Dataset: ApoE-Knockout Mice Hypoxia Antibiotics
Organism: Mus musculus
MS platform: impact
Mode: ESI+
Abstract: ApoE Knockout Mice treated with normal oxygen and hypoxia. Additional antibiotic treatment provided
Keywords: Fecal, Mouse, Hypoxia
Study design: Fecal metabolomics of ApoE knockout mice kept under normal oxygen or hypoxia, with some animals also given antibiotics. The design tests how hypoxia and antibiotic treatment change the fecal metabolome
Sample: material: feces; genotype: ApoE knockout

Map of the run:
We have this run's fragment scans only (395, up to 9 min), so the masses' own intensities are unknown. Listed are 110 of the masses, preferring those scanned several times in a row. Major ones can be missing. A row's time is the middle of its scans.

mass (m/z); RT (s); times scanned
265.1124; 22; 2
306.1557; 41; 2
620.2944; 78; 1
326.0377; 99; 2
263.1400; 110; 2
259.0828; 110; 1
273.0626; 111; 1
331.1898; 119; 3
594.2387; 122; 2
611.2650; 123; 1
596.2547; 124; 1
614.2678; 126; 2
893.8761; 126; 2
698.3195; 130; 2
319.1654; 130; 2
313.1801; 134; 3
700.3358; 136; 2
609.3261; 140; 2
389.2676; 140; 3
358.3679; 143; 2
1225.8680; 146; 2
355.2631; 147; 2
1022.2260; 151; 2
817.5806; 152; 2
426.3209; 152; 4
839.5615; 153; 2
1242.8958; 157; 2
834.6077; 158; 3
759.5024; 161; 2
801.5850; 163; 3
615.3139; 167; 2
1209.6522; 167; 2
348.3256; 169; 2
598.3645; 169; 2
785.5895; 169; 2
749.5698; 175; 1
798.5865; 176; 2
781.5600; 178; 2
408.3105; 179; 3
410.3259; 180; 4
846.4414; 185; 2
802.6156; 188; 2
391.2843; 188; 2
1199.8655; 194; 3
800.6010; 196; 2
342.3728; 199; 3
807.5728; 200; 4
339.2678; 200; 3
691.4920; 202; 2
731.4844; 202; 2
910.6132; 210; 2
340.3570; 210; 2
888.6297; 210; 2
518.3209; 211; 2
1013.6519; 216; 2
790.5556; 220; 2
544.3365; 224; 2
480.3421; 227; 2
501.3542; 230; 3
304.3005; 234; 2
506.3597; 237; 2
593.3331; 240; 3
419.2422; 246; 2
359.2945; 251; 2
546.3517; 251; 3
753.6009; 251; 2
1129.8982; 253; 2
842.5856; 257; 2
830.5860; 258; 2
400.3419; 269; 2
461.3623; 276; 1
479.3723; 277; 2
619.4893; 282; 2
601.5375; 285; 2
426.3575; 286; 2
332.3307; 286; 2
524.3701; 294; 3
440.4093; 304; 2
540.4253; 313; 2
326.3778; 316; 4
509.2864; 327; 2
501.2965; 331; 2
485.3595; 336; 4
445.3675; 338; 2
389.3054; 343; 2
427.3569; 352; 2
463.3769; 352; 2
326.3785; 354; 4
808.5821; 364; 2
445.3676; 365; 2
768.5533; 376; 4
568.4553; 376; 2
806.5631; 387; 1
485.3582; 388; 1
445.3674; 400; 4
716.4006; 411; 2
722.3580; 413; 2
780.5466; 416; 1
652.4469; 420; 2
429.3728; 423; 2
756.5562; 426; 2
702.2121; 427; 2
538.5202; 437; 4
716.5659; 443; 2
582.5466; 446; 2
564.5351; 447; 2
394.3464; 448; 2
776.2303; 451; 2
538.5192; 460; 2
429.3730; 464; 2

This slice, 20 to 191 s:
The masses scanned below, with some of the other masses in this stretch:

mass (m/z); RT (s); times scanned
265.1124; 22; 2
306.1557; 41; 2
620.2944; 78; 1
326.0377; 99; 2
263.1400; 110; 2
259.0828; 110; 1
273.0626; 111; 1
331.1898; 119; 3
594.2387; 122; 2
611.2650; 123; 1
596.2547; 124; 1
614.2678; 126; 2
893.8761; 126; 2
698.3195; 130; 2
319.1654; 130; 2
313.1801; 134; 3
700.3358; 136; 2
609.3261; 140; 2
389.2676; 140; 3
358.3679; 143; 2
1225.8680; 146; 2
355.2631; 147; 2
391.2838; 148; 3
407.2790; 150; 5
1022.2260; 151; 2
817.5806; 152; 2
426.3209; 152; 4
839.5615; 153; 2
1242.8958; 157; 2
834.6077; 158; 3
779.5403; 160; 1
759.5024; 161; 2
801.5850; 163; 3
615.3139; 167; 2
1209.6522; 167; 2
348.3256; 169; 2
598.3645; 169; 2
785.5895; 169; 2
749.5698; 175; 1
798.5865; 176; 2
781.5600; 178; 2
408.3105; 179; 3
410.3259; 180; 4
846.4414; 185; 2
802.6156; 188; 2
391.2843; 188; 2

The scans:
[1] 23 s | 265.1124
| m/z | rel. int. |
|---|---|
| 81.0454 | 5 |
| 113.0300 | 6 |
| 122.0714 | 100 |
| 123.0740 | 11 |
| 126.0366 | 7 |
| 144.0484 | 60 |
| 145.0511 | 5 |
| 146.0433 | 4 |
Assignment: [M]+ of Thiamine (C12H17N4OS); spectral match. Cc1ncc(C[n+]2csc(CCO)c2C)c(=N)[nH]1. Compound class: Organoheterocyclic compounds > Diazines.
Peaks:
81.0454: C4H5N2+
122.0714: C6H8N3+ (piece *Cc1cnc(C)[nH]c1=N)
126.0366: C6H8NS+
144.0484: C6H10NOS+

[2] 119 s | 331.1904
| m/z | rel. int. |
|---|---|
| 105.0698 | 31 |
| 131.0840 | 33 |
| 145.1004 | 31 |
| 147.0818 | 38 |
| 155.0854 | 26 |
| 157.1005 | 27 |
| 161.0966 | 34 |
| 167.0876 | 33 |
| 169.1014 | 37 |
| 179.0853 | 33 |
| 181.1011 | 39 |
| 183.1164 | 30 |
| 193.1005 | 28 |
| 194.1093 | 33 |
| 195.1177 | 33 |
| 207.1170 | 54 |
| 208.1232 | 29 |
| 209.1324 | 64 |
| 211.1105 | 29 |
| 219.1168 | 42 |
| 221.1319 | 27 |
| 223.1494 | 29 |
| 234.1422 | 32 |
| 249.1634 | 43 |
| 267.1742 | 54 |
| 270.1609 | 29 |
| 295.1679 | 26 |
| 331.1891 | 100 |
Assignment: Ion formula C20H27O4+; adduct and structure open.
Peaks:
105.0698: C8H9+
145.1004: C11H13+
147.0818: C10H11O+
155.0854: C12H11+
157.1005: C12H13+
161.0966: C11H13O+
169.1014: C13H13+
179.0853: C14H11+
181.1011: C14H13+
183.1164: C14H15+
195.1177: C15H15+
209.1324: C16H17+
211.1105: C15H15O+
219.1168: C17H15+
221.1319: C17H17+
223.1494: C17H19+
249.1634: C19H21+
267.1742: C19H23O+ loss of CH2O2 + H2O
295.1679: C20H23O2+ loss of 2 H2O
331.1891: C20H27O4+ precursor

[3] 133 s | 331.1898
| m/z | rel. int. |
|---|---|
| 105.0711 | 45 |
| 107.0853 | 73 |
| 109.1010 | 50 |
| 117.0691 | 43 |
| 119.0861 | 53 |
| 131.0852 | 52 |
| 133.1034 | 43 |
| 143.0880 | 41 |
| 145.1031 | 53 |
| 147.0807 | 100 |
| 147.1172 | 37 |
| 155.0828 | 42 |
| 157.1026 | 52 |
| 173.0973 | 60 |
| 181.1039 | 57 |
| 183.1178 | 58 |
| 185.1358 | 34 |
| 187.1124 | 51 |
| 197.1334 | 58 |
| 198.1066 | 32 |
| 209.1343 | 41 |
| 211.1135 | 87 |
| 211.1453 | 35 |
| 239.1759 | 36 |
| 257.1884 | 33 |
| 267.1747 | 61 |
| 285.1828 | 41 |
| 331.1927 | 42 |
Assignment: Ion formula C20H27O4+; adduct and structure open.
Peaks:
105.0711: C8H9+
107.0853: C8H11+
109.1010: C8H13+
117.0691: C9H9+
119.0861: C9H11+
131.0852: C10H11+
147.0807: C10H11O+
147.1172: C11H15+
157.1026: C12H13+
173.0973: C12H13O+
183.1178: C14H15+
187.1124: C13H15O+
197.1334: C15H17+
209.1343: C16H17+
211.1135: C15H15O+
257.1884: C18H25O+ loss of C2H2O3
267.1747: C19H23O+ loss of CH2O2 + H2O
331.1927: C20H27O4+ precursor

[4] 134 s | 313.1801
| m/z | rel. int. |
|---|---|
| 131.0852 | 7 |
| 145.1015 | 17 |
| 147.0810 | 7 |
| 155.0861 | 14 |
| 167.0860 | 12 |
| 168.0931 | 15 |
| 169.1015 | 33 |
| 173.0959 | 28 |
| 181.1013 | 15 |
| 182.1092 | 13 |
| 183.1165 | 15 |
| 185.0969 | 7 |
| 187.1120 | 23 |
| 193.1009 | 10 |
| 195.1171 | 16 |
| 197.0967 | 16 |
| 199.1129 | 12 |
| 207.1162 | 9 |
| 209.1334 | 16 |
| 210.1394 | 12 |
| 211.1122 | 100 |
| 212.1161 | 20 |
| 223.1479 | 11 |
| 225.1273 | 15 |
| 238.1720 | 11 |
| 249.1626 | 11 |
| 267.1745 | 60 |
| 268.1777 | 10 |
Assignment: Level 3: related to the [M+H-H2O]+ ion of 9-hydroxy-1,4a-dimethyl-7-propan-2-yl-2,3,4,9,10,10a-hexahydrophenanthrene-1-carboxylic acid, CC(C)c1ccc2c(c1)C(O)CC1C(C)(C(=O)O)CCCC21C, with +O -H2 (+13.9793 Da). That gives C20H25O3+. The scaffold is a hypothesis.
Peaks:
131.0852: C10H11+
145.1015: C11H13+
147.0810: C10H11O+
155.0861: C12H11+
167.0860: C13H11+
169.1015: C13H13+
173.0959: C12H13O+
181.1013: C14H13+
183.1165: C14H15+
185.0969: C13H13O+
187.1120: C13H15O+
195.1171: C15H15+
197.0967: C14H13O+
199.1129: C14H15O+
209.1334: C16H17+
211.1122: C15H15O+
223.1479: C17H19+ loss of C3H6O3
225.1273: C16H17O+ loss of C4H8O2
267.1745: C19H23O+ loss of CH2O2

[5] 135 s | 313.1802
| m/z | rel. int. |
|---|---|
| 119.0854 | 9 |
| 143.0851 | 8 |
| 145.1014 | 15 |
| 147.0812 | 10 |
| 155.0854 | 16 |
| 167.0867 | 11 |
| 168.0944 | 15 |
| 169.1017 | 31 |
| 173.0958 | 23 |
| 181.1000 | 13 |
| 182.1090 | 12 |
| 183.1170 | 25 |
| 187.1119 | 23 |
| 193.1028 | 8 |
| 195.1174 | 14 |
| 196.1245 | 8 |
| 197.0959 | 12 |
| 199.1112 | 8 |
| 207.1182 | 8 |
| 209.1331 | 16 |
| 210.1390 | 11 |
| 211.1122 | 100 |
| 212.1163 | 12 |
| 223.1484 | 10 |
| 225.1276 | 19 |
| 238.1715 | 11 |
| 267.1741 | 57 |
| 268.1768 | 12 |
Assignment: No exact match. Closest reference: 9-hydroxy-1,4a-dimethyl-7-propan-2-yl-2,3,4,9,10,10a-hexahydrophenanthrene-1-carboxylic acid, CC(C)c1ccc2c(c1)C(O)CC1C(C)(C(=O)O)CCCC21C ([M+H-H2O]+ 299.2006), shifted by +13.9793 (+O -H2). Ion formula C20H25O3+. The formula is firmer than the structure.
Peaks:
143.0851: C11H11+
145.1014: C11H13+
147.0812: C10H11O+
155.0854: C12H11+
167.0867: C13H11+
169.1017: C13H13+
173.0958: C12H13O+
183.1170: C14H15+
187.1119: C13H15O+
195.1174: C15H15+
197.0959: C14H13O+
199.1112: C14H15O+
209.1331: C16H17+
211.1122: C15H15O+
223.1484: C17H19+ loss of C3H6O3
225.1276: C16H17O+ loss of C4H8O2
267.1741: C19H23O+ loss of CH2O2

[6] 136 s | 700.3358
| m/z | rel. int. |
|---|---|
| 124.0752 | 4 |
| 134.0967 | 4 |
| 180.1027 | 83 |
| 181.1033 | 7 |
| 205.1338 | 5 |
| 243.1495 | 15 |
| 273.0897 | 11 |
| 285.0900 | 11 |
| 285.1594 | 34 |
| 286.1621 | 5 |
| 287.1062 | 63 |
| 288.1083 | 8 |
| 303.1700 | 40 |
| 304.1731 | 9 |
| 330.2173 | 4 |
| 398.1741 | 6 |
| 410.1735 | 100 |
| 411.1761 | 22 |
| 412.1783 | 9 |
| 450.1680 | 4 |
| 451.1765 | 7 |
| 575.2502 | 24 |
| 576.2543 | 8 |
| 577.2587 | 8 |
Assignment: Likely formula C35H49N5O8S ([M+H]+, ion C35H50N5O8S+). Class: Tetrapyrroles and derivatives.
Peaks:
124.0752: C7H10NO+
134.0967: C9H12N+
180.1027: C10H14NO2+
205.1338: C12H17N2O+
243.1495: C15H19N2O+
303.1700: C17H23N2O3+
Structure candidates for C35H49N5O8S [M+H]+, most likely first:
CCC1=C(C)C(Cc2[nH]c(Cc3[nH]c(CC4NC(=O)C(C)=C4CC)c(C)c3CCC(=O)O)c(CCC(=O)NCCS(=O)(=O)O)c2C)NC1=O (in silico), p=0.06
CCC1=C(C)C(Cc2[nH]c(Cc3[nH]c(CC4NC(=O)C(C)=C4CC)c(C)c3CCC(=O)NCCS(=O)(=O)O)c(CCC(=O)O)c2C)NC1=O (in silico), p=0.05
something else, p=0.89

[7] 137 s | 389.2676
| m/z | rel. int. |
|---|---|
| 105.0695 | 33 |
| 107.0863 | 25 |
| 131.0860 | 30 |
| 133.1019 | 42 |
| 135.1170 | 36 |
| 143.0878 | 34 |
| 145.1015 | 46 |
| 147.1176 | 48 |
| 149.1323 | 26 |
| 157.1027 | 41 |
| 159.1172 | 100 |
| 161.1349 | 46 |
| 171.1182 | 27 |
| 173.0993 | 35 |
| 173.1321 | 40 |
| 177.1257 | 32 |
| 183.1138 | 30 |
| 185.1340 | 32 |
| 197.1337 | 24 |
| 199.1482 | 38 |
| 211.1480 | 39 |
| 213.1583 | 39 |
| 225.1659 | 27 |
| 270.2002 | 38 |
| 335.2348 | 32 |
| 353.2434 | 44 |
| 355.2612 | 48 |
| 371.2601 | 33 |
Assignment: Ion formula C24H37O4+; adduct and structure open. Class: Steroids and steroid derivatives.
Peaks:
105.0695: C8H9+
107.0863: C8H11+
131.0860: C10H11+
133.1019: C10H13+
135.1170: C10H15+
145.1015: C11H13+
147.1176: C11H15+
149.1323: C11H17+
157.1027: C12H13+
159.1172: C12H15+
171.1182: C13H15+
173.1321: C13H17+
185.1340: C14H17+
197.1337: C15H17+
199.1482: C15H19+
211.1480: C16H19+
225.1659: C17H21+
371.2601: C24H35O3+ loss of H2O

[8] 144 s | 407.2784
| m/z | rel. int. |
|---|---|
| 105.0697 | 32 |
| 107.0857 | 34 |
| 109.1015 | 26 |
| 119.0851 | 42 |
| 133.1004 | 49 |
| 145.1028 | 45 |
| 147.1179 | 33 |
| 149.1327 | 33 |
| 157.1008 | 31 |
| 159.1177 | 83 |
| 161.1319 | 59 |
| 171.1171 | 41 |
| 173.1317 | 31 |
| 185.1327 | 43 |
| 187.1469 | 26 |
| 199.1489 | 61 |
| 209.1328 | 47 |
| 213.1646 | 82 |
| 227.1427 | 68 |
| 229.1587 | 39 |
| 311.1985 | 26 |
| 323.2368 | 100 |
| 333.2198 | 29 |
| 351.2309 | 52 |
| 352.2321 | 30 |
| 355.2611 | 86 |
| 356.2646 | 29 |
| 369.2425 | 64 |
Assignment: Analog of Isodeoxycholic acid (CC(CCC(=O)O)C1CCC2C3C(O)CC4CCCCC4(C)C3CC(O)C12C); mass difference +13.9793, +O -H2. Likely C24H38O5, observed as [M+H]+. Probably CH2 oxidized to a carbonyl; the site is not known. Treat the relationship as a lead only.
Peaks:
105.0697: C8H9+
107.0857: C8H11+
109.1015: C8H13+
119.0851: C9H11+
133.1004: C10H13+
147.1179: C11H15+
149.1327: C11H17+
157.1008: C12H13+
159.1177: C12H15+
161.1319: C12H17+
171.1171: C13H15+
173.1317: C13H17+
185.1327: C14H17+
199.1489: C15H19+
209.1328: C16H17+
213.1646: C16H21+
229.1587: C16H21O+
323.2368: C23H31O+

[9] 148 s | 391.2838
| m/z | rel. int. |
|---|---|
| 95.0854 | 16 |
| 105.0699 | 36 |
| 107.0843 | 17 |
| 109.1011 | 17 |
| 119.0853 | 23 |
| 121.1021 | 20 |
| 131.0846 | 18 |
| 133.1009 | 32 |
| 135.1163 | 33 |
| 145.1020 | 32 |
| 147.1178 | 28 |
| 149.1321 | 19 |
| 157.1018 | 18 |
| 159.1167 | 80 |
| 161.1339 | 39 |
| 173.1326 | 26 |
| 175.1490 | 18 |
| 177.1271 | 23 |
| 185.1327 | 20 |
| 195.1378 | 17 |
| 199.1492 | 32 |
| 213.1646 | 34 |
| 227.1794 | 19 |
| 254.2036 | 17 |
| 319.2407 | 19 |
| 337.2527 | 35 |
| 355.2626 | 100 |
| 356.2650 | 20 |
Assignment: Ion formula C24H39O4+; adduct and structure open. Class: Steroids and steroid derivatives.
Peaks:
95.0854: C7H11+
105.0699: C8H9+
109.1011: C8H13+
119.0853: C9H11+
121.1021: C9H13+
131.0846: C10H11+
133.1009: C10H13+
135.1163: C10H15+
145.1020: C11H13+
147.1178: C11H15+
149.1321: C11H17+
157.1018: C12H13+
159.1167: C12H15+
161.1339: C12H17+
173.1326: C13H17+
175.1490: C13H19+
177.1271: C12H17O+
185.1327: C14H17+
195.1378: C12H19O2+
199.1492: C15H19+
213.1646: C16H21+
227.1794: C17H23+
319.2407: C24H31+
337.2527: C24H33O+ loss of 3 H2O
355.2626: C24H35O2+ loss of 2 H2O

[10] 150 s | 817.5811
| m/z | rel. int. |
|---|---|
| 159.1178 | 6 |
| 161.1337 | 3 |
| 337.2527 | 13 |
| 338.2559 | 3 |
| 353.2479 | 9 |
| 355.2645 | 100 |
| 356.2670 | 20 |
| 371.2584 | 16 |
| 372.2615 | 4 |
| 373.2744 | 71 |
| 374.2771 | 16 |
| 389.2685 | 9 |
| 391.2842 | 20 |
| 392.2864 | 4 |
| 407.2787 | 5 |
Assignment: Ion formula C48H81O10+; adduct and structure open. Class: Steroids and steroid derivatives.
Peaks:
159.1178: C12H15+
337.2527: C24H33O+
353.2479: C24H33O2+
355.2645: C24H35O2+
371.2584: C24H35O3+
373.2744: C24H37O3+
389.2685: C24H37O4+
391.2842: C24H39O4+
407.2787: C24H39O5+

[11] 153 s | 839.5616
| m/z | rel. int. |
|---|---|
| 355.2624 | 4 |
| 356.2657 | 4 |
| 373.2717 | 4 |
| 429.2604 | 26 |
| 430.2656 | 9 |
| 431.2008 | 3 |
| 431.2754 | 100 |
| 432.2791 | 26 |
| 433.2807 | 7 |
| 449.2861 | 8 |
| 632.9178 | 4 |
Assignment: Ion formula C48H80NaO10+; adduct and structure open. Class: Steroids and steroid derivatives.

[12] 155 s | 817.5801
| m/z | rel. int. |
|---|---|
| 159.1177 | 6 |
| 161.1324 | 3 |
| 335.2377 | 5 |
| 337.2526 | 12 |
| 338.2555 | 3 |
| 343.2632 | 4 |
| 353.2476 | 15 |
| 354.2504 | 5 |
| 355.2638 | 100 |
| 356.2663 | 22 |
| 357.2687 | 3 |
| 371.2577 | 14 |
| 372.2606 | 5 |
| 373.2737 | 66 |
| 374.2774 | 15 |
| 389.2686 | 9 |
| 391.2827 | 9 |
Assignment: Ion formula C48H81O10+; adduct and structure open. Class: Steroids and steroid derivatives.
Peaks:
159.1177: C12H15+
335.2377: C24H31O+
337.2526: C24H33O+
343.2632: C23H35O2+
353.2476: C24H33O2+
355.2638: C24H35O2+
371.2577: C24H35O3+
373.2737: C24H37O3+
389.2686: C24H37O4+
391.2827: C24H39O4+

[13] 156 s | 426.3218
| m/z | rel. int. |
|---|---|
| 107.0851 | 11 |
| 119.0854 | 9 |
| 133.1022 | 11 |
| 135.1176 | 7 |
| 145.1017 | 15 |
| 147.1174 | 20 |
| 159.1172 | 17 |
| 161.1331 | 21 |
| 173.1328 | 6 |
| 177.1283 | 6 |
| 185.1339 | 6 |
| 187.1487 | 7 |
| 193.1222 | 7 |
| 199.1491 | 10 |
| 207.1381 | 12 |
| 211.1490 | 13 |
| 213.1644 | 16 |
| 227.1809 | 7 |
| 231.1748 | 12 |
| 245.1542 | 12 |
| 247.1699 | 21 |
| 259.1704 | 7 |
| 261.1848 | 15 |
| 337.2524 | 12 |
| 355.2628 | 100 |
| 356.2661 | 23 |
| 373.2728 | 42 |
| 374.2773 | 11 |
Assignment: Formula C24H40O5, ion [M+NH4]+. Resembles cholic acid (CC12CCC(O)CC1CC(O)C1C2CC(O)C2(C)C(C(C)CCC(=O)O)CCC12) but not peak for peak; possibly an isomer. Compound class: Lipids and lipid-like molecules > Steroids and steroid derivatives.
Peaks:
107.0851: C8H11+
119.0854: C9H11+
133.1022: C10H13+
135.1176: C10H15+
145.1017: C11H13+
147.1174: C11H15+
159.1172: C12H15+
161.1331: C12H17+
173.1328: C13H17+
185.1339: C14H17+
187.1487: C14H19+
199.1491: C15H19+
207.1381: C13H19O2+
211.1490: C16H19+
213.1644: C16H21+
227.1809: C17H23+
337.2524: C24H33O+
355.2628: C24H35O2+
373.2728: C24H37O3+ loss of 2 H2O + NH3

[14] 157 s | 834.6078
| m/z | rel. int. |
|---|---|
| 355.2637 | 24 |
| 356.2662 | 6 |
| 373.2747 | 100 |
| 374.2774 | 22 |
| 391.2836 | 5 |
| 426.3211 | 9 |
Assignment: Ion formula C48H84NO10+; adduct and structure open. Class: Steroids and steroid derivatives.
Peaks:
355.2637: C24H35O2+
373.2747: C24H37O3+
391.2836: C24H39O4+
426.3211: C24H44NO5+

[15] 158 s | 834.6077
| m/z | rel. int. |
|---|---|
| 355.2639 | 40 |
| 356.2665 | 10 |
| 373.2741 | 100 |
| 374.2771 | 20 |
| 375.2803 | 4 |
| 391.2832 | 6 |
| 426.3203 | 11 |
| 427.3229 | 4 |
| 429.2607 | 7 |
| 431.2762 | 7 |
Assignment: Ion formula C48H84NO10+; adduct and structure open. Class: Steroids and steroid derivatives.
Peaks:
355.2639: C24H35O2+
373.2741: C24H37O3+
391.2832: C24H39O4+
426.3203: C24H44NO5+
429.2607: C33H33+
431.2762: C33H35+

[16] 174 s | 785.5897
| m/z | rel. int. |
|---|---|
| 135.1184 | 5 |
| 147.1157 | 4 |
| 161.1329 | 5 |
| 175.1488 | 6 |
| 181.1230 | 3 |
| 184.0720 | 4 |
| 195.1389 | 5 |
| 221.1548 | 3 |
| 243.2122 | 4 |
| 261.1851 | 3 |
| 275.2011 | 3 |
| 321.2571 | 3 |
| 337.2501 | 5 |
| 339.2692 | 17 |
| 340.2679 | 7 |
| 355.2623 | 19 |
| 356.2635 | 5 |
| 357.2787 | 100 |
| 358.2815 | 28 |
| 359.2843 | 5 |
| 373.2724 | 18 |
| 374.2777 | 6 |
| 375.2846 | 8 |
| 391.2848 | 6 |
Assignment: Ion formula C48H81O8+; adduct and structure open. Class: Steroids and steroid derivatives.
Peaks:
135.1184: C10H15+
161.1329: C12H17+
175.1488: C13H19+
195.1389: C12H19O2+
243.2122: C18H27+
339.2692: C24H35O+
355.2623: C24H35O2+
357.2787: C24H37O2+
373.2724: C24H37O3+
391.2848: C24H39O4+

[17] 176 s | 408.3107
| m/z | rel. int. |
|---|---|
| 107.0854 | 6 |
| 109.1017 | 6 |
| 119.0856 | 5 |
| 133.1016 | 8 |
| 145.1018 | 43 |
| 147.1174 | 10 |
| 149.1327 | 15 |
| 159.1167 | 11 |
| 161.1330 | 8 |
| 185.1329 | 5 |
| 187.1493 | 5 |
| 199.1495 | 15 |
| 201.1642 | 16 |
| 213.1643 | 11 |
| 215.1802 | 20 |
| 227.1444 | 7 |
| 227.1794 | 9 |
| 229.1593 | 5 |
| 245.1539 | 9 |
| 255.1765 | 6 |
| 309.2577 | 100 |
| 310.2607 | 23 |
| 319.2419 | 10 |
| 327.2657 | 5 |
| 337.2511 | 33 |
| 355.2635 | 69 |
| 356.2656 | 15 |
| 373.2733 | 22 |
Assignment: [M+NH4]+ of C24H38O4. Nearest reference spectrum 12-Ketolithocholic acid, CC(CCC(=O)O)C1CCC2C3CCC4CC(O)CCC4(C)C3CC(=O)C12C; the fit is partial, so an isomer is as likely. (Steroids and steroid derivatives).
Peaks:
107.0854: C8H11+
109.1017: C8H13+
119.0856: C9H11+
133.1016: C10H13+
145.1018: C11H13+
147.1174: C11H15+
149.1327: C11H17+
159.1167: C12H15+
161.1330: C12H17+
185.1329: C14H17+
187.1493: C14H19+
199.1495: C15H19+
201.1642: C15H21+
213.1643: C16H21+
215.1802: C16H23+
309.2577: C23H33+
337.2511: C24H33O+
355.2635: C24H35O2+ loss of 2 H2O + NH3
373.2733: C24H37O3+ loss of H2O + NH3

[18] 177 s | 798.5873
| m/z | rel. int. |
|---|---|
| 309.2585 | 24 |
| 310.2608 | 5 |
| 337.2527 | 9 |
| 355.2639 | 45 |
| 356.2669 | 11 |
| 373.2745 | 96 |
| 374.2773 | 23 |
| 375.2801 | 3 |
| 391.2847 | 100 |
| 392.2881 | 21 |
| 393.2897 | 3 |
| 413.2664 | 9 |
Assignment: Elutes with scan 17, and together they fit one molecule, C24H38O4, as [M+NH4]+ there and [2M+NH4]+ here. So this ion is probably C48H80NO8+.
Peaks:
309.2585: C23H33+
337.2527: C24H33O+
355.2639: C24H35O2+
373.2745: C24H37O3+
391.2847: C24H39O4+
413.2664: C26H37O4+

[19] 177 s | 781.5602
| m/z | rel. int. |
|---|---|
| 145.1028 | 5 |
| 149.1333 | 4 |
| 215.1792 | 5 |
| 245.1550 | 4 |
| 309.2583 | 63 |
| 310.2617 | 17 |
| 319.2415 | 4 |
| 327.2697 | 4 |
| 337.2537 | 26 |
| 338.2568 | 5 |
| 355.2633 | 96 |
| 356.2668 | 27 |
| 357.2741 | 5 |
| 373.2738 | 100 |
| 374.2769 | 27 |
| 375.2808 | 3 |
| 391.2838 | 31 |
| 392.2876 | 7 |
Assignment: Elutes with scan 17, and together they fit one molecule, C24H38O4, as [M+NH4]+ there and [2M+H]+ here. That would make the ion C48H77O8+.
Peaks:
145.1028: C11H13+
215.1792: C16H23+
245.1550: C16H21O2+
309.2583: C23H33+
337.2537: C24H33O+
355.2633: C24H35O2+
373.2738: C24H37O3+
391.2838: C24H39O4+

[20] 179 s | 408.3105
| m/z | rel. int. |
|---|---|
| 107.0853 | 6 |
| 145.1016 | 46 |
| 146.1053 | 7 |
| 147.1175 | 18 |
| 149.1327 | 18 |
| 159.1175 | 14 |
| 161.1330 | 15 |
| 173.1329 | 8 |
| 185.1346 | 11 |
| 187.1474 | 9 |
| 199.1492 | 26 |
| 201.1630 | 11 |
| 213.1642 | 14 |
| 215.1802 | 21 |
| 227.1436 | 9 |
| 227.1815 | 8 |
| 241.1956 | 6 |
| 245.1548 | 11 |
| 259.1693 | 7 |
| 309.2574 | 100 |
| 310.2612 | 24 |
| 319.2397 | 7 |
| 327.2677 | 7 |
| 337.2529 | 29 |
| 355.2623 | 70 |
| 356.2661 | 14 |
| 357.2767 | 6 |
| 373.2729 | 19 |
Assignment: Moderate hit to 12-Ketolithocholic acid, CC(CCC(=O)O)C1CCC2C3CCC4CC(O)CCC4(C)C3CC(=O)C12C; C24H38O4 as [M+NH4]+. The formula is firmer than the structure. (Lipids and lipid-like molecules / Steroids and steroid derivatives).
Peaks:
107.0853: C8H11+
145.1016: C11H13+
147.1175: C11H15+
149.1327: C11H17+
159.1175: C12H15+
161.1330: C12H17+
173.1329: C13H17+
187.1474: C14H19+
199.1492: C15H19+
201.1630: C15H21+
213.1642: C16H21+
215.1802: C16H23+
309.2574: C23H33+
337.2529: C24H33O+
355.2623: C24H35O2+ loss of 2 H2O + NH3
373.2729: C24H37O3+ loss of H2O + NH3

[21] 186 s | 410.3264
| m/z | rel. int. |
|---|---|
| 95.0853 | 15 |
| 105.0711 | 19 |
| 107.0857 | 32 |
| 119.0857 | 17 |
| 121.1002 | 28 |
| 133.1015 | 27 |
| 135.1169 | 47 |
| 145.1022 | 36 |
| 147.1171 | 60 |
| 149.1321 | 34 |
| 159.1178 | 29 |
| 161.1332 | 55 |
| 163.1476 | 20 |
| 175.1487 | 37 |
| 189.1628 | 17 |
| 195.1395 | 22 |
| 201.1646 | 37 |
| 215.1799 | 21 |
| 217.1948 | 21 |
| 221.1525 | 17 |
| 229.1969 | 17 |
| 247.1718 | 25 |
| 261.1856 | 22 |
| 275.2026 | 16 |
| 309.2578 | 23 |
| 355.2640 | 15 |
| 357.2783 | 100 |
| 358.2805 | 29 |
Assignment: [M+NH4]+ of C24H40O4. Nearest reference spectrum Deoxycholic acid, CC(CCC(=O)O)C1CCC2C3CCC4CC(O)CCC4(C)C3CC(O)C12C; the fit is partial, so an isomer is as likely. Belongs to Steroids and steroid derivatives.
Peaks:
95.0853: C7H11+
105.0711: C8H9+
107.0857: C8H11+
119.0857: C9H11+
121.1002: C9H13+
133.1015: C10H13+
135.1169: C10H15+
145.1022: C11H13+
147.1171: C11H15+
149.1321: C11H17+
159.1178: C12H15+
161.1332: C12H17+
163.1476: C12H19+
175.1487: C13H19+
189.1628: C14H21+
195.1395: C12H19O2+
201.1646: C15H21+
215.1799: C16H23+
221.1525: C14H21O2+
357.2783: C24H37O2+ loss of 2 H2O + NH3

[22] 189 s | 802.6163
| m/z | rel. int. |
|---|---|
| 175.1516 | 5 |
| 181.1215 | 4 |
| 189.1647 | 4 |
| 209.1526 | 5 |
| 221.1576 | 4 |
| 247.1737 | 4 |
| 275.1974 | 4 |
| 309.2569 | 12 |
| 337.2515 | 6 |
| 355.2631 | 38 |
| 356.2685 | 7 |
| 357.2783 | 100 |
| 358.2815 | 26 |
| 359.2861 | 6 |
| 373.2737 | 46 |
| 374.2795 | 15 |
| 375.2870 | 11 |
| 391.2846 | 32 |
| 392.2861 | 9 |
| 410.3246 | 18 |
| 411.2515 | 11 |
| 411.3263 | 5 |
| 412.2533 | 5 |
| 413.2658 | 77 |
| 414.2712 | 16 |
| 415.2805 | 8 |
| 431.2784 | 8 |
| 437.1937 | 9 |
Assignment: Ion formula C48H84NO8+; adduct and structure open. This ion alone may not settle the call.
Peaks:
181.1215: C11H17O2+
189.1647: C14H21+
209.1526: C13H21O2+
309.2569: C23H33+
337.2515: C24H33O+
355.2631: C24H35O2+
357.2783: C24H37O2+
373.2737: C24H37O3+
375.2870: C24H39O3+
391.2846: C24H39O4+
410.3246: C24H44NO4+
411.2515: C26H35O4+
431.2784: C26H39O5+

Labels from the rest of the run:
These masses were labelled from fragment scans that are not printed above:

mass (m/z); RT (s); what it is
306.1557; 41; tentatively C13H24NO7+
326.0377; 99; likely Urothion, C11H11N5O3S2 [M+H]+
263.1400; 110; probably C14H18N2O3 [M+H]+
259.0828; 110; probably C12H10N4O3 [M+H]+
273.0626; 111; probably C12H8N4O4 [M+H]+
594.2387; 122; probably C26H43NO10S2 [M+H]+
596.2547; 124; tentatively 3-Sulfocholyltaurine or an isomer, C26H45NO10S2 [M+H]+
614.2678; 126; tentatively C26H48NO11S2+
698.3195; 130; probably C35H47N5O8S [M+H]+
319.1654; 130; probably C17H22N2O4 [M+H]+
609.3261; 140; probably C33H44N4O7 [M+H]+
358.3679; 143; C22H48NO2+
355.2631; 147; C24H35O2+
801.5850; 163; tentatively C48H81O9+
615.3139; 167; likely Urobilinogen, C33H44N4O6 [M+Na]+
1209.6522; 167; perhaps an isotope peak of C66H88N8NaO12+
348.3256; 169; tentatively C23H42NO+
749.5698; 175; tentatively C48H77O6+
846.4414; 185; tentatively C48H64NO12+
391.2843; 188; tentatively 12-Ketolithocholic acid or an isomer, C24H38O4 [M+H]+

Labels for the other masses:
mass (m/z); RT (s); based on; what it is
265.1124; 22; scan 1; putatively Thiamine, C12H17N4OS [M]+
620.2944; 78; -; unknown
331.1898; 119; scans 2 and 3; C20H27O4+
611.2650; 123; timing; probably [M+NH4]+ of the molecule that gives 594.2387 (C26H43NO10S2)
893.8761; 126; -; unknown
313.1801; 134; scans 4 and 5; C20H25O3+
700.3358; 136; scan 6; probably C35H49N5O8S [M+H]+
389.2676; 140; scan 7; C24H37O4+
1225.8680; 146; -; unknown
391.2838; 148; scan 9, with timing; probably [M+H-H2O]+ of the molecule that gives 426.3209 (tentatively cholic acid or an isomer)
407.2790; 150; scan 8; probably C24H38O5 [M+H]+
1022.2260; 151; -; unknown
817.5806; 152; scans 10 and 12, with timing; probably [2M+H]+ of the molecule that gives 426.3209 (tentatively cholic acid or an isomer)
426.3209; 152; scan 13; tentatively cholic acid or an isomer, C24H40O5 [M+NH4]+
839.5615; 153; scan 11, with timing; probably [2M+Na]+ of the molecule that gives 426.3209 (tentatively cholic acid or an isomer)
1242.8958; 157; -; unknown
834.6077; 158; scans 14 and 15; C48H84NO10+
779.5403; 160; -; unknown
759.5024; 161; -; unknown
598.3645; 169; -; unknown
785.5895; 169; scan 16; C48H81O8+
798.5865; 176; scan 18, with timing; probably [2M+NH4]+ of the molecule that gives 408.3105 (tentatively 12-Ketolithocholic acid or an isomer)
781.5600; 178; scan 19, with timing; probably [2M+H]+ of the molecule that gives 408.3105 (tentatively 12-Ketolithocholic acid or an isomer)
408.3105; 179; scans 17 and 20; tentatively 12-Ketolithocholic acid or an isomer, C24H38O4 [M+NH4]+
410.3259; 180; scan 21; tentatively Deoxycholic acid or an isomer, C24H40O4 [M+NH4]+
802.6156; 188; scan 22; probably C48H84NO8+

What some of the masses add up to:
- At 122 s, 2 masses probably come from one molecule, C26H43NO10S2: 594.2387 [M+H]+ and 611.2650 [M+NH4]+.
- At 152 s, 4 masses probably come from one molecule, tentatively cholic acid or an isomer (C24H40O5): 426.3209 [M+NH4]+, 391.2838 [M+H-H2O]+, 817.5806 [2M+H]+ and 839.5615 [2M+Na]+.
- At 179 s, 3 masses probably come from one molecule, tentatively 12-Ketolithocholic acid or an isomer (C24H38O4): 408.3105 [M+NH4]+, 781.5600 [2M+H]+ and 798.5865 [2M+NH4]+.